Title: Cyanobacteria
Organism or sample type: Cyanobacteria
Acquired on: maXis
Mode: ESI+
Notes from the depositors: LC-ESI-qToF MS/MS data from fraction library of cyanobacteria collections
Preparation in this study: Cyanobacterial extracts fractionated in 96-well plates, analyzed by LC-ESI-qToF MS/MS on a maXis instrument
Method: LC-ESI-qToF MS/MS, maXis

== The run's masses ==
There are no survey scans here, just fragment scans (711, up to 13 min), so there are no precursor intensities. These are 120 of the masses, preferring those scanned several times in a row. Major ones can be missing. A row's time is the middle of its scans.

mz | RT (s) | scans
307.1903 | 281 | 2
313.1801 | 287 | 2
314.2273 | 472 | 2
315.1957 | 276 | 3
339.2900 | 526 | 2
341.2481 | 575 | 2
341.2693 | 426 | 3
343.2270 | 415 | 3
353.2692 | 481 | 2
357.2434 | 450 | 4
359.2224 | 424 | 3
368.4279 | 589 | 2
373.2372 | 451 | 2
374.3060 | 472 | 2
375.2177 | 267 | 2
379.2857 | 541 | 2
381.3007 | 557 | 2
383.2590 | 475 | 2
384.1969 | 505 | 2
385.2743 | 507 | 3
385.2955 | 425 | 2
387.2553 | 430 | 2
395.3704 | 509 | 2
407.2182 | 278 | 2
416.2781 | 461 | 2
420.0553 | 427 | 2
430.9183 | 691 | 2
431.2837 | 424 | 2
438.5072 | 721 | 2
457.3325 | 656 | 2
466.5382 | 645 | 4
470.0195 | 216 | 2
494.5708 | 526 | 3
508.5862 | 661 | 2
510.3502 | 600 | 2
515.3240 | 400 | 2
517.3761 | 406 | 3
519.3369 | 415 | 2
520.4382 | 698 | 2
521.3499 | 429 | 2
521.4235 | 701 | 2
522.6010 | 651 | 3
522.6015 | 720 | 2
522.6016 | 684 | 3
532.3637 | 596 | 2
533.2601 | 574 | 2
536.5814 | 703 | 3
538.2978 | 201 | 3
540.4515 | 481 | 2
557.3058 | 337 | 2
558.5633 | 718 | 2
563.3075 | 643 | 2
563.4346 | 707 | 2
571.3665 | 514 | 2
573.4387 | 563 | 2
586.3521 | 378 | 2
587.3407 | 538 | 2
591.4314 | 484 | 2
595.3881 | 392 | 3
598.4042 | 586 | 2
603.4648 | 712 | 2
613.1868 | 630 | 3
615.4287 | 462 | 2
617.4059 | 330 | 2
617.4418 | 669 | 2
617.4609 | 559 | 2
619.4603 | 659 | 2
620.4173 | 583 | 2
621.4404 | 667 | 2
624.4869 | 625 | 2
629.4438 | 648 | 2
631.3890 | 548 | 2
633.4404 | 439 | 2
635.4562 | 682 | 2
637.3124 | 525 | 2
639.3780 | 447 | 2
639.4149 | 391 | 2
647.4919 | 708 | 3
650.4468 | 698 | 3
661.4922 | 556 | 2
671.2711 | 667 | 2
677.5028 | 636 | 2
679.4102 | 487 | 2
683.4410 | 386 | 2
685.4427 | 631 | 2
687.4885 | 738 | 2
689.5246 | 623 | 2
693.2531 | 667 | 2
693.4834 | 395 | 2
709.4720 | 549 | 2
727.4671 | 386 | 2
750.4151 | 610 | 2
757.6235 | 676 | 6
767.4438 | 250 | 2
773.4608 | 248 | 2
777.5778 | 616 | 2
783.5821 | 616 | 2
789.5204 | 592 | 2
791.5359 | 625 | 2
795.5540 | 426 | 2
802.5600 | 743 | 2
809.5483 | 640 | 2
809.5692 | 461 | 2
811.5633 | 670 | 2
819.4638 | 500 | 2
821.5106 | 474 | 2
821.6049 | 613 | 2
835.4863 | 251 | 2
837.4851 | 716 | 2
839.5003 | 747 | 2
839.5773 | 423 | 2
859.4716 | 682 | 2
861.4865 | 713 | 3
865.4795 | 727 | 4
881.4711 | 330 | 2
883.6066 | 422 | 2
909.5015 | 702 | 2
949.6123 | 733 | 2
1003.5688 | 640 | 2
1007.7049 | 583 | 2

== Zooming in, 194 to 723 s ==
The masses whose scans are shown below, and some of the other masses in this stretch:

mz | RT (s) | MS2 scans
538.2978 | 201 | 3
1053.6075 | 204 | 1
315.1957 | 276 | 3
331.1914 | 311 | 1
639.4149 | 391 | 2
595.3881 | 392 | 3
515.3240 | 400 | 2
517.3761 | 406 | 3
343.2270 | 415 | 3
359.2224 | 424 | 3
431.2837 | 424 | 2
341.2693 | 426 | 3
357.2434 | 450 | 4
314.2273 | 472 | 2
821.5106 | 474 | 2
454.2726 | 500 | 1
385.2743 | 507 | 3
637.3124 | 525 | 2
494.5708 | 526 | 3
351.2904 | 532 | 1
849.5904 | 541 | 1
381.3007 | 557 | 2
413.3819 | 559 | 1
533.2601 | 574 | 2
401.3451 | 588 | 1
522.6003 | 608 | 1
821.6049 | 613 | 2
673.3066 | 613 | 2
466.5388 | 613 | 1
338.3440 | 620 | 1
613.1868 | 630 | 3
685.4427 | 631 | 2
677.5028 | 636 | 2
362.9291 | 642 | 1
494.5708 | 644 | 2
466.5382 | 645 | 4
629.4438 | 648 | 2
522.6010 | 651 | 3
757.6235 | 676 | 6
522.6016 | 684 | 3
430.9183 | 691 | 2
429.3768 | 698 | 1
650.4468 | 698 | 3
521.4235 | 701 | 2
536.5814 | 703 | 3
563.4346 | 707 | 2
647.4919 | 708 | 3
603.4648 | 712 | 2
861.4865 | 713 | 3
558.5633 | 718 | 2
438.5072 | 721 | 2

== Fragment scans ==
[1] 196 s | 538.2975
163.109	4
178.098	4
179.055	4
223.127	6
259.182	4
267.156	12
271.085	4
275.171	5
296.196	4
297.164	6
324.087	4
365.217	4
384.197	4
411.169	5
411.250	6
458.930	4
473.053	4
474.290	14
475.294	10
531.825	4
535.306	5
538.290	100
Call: Tentatively Carmaphycin A, CCCCCC(=O)NC(C(=O)NC(CC[S+](C)[O-])C(=O)NC(CC(C)C)C(=O)C1(C)CO1)C(C)C or a related isomer (C25H45N3O6S, [M+Na]+). A better scan would help confirm this. Estimated probability 0.67.
Ranked candidates for C25H45N3O6S [M+Na]+: Carmaphycin A, CCCCCC(=O)NC(C(=O)NC(CC[S+](C)[O-])C(=O)NC(CC(C)C)C(=O)C1(C)CO1)C(C)C 28%; something else 72%
Annotated peaks: 538.290 C25H45N3NaO6S+ precursor; 324.087 C13H19NNaO5S+; 275.171 C14H24N2NaO2+; 179.055 C6H11O6+; 178.098 C9H12N3O+

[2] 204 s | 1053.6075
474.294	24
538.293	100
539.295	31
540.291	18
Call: Elutes with scan 1, and together they fit one molecule, C25H45N3O6S, as [M+Na]+ there and [2M+Na]+ here. The ion is then C50H90N6NaO12S2+.

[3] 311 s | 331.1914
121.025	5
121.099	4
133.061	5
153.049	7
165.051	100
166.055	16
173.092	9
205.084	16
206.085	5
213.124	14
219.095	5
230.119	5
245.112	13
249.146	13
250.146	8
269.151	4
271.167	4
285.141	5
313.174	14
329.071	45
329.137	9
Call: Ion formula probably C18H28NaO4+. A better scan would help confirm this. Estimated probability 0.64.
Annotated peaks: 313.174 C18H26NaO3+; 271.167 C16H24NaO2+; 245.112 C13H18NaO3+; 213.124 C13H18NaO+; 173.092 C10H14NaO+; 165.051 C7H10NaO3+; 133.061 C7H10NaO+; 121.025 C5H6NaO2+

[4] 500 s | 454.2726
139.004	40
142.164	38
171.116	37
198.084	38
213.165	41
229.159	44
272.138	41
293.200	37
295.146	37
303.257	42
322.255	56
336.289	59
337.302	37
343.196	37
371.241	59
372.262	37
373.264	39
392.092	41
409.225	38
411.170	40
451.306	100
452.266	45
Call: Ion formula probably C23H42ClNNaO4+. A better scan would help confirm this.

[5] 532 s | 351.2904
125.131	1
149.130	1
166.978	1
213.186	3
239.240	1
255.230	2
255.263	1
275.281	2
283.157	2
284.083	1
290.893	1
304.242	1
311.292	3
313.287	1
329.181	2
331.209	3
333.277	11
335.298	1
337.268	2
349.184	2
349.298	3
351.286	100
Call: Ion formula probably C22H39O3+.

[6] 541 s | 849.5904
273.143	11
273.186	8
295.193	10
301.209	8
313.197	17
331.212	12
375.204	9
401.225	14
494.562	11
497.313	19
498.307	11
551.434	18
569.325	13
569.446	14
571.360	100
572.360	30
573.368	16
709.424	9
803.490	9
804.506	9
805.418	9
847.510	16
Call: Ion formula probably C54H80NaO6+. The selected precursor is its M+2 isotope peak. Estimated probability 0.64.

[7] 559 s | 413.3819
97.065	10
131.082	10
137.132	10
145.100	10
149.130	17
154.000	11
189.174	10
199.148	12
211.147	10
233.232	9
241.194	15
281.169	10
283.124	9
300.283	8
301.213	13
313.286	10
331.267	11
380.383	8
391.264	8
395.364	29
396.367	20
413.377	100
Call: Ion formula probably C29H49O+. A better scan would help confirm this.

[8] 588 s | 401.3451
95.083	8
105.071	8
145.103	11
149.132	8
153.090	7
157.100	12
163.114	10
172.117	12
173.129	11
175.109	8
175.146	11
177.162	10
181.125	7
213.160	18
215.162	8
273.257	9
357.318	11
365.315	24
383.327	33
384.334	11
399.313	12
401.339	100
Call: Ion formula probably C27H45O2+.

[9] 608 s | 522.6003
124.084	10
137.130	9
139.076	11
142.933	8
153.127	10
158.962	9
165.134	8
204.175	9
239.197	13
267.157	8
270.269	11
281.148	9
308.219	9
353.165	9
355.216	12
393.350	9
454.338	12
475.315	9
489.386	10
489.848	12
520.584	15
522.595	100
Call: Ion formula probably C36H76N+. A better scan would help confirm this.

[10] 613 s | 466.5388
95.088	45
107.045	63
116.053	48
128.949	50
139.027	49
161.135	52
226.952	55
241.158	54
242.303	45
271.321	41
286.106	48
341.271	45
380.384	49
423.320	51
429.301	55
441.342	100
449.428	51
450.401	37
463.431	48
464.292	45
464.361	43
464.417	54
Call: Ion formula probably C32H68N+. A better scan would help confirm this.

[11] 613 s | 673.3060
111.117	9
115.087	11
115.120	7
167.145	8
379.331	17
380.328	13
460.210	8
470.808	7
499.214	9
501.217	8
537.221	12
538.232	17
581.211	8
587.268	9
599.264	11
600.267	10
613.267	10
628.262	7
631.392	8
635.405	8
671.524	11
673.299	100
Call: Likely formula C38H42N4O6 ([M+Na]+, ion C38H42N4NaO6+). A better scan would help confirm this. Estimated probability 0.80.
Annotated peaks: 673.299 C38H42N4NaO6+ precursor; 613.267 C37H38N2NaO5+; 600.267 C37H39NNaO5+; 167.145 C11H19O+; 115.087 C5H11N2O+; 111.117 C8H15+

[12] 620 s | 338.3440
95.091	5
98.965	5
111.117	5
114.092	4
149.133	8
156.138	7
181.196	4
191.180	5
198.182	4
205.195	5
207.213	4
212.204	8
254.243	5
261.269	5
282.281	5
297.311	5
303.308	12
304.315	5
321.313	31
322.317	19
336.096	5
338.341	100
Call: Likely the lipid FA 22:1 amide (C22H43NO, [M+H]+). Estimated probability 0.76.
Annotated peaks: 338.341 C22H44NO+ precursor; 321.313 C22H41O+; 303.308 C22H39+; 282.281 C18H36NO+; 207.213 C15H27+; 181.196 C13H25+; 156.138 C9H18NO+; 149.133 C11H17+; 114.092 C6H12NO+; 111.117 C8H15+

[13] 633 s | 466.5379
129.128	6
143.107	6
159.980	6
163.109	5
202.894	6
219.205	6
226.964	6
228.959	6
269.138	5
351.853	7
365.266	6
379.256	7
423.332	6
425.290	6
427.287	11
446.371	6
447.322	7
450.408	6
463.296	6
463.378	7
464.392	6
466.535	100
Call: Ion formula probably C32H68N+. A better scan would help confirm this.

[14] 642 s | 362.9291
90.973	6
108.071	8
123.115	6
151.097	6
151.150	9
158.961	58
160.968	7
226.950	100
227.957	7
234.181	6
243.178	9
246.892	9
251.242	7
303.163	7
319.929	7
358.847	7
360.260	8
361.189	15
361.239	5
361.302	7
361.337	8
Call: Likely salt cluster ion. Estimated probability 0.80.

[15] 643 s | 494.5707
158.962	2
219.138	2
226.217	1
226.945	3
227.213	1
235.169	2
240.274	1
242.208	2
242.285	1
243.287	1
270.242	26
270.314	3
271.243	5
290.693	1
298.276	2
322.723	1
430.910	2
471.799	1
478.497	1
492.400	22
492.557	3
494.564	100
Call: Ion formula probably C34H72N+. A better scan would help confirm this.

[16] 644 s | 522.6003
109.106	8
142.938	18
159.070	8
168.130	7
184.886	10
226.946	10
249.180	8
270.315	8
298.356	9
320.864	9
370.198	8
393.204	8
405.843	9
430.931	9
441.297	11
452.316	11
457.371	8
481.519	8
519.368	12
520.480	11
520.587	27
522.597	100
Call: Ion formula probably C36H76N+. A better scan would help confirm this.

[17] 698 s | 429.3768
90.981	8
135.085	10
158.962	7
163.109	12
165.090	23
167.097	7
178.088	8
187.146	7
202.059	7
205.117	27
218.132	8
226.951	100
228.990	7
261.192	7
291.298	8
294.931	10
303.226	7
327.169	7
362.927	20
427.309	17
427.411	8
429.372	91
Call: Ion formula probably C29H49O2+. A better scan would help confirm this. Some main peaks are unassigned, so the spectrum may be mixed.

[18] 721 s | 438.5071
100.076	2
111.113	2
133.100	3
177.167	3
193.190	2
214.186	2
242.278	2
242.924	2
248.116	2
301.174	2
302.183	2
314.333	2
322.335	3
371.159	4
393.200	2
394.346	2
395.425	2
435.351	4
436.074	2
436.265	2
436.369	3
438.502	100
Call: Ion formula probably C30H64N+. A better scan would help confirm this.

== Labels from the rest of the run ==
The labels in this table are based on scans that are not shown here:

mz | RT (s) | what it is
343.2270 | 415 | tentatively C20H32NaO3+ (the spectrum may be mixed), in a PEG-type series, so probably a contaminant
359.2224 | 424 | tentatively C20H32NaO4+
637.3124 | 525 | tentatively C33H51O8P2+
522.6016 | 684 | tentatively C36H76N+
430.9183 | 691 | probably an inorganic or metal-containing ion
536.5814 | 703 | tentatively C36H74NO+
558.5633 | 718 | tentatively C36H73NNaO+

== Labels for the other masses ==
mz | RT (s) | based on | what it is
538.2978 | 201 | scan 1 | tentatively Carmaphycin A or an isomer, C25H45N3O6S [M+Na]+
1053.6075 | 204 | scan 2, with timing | probably [2M+Na]+ of the molecule that gives 538.2978 (tentatively Carmaphycin A or an isomer)
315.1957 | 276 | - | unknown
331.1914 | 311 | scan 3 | tentatively C18H28NaO4+
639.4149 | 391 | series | likely an ethoxylated polymer, one of a series with steps of C2H4O
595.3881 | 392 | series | likely an ethoxylated polymer, one of a series with steps of C2H4O
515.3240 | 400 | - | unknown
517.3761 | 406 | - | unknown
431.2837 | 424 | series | likely an ethoxylated polymer, one of a series with steps of C2H4O
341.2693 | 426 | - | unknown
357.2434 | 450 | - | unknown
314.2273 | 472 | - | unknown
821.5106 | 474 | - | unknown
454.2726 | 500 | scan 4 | tentatively C23H42ClNNaO4+
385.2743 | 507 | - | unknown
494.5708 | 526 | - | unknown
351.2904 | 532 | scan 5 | tentatively C22H39O3+
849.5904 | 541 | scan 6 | perhaps an isotope peak of C54H80NaO6+
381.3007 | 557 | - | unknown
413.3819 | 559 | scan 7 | tentatively C29H49O+
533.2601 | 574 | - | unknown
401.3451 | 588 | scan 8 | tentatively C27H45O2+
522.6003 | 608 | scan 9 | tentatively C36H76N+
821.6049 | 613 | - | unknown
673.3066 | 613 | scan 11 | probably C38H42N4O6 [M+Na]+
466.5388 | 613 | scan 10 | tentatively C32H68N+
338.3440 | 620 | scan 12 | likely FA 22:1 amide, C22H43NO [M+H]+, usually a lab contaminant
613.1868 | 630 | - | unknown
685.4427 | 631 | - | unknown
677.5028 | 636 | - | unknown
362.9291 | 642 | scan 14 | probably a salt cluster ion
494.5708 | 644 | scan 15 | tentatively C34H72N+
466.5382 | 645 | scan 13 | tentatively C32H68N+
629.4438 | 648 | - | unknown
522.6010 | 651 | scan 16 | tentatively C36H76N+
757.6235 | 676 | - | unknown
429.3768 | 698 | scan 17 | tentatively C29H49O2+ (the spectrum may be mixed)
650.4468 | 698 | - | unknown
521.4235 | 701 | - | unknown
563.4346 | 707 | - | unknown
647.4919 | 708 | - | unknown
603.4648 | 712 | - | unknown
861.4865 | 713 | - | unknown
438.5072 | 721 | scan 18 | tentatively C30H64N+

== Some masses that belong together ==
- At 201 s, 2 masses probably come from one molecule, tentatively Carmaphycin A or an isomer (C25H45N3O6S): 538.2978 [M+Na]+ and 1053.6075 [2M+Na]+.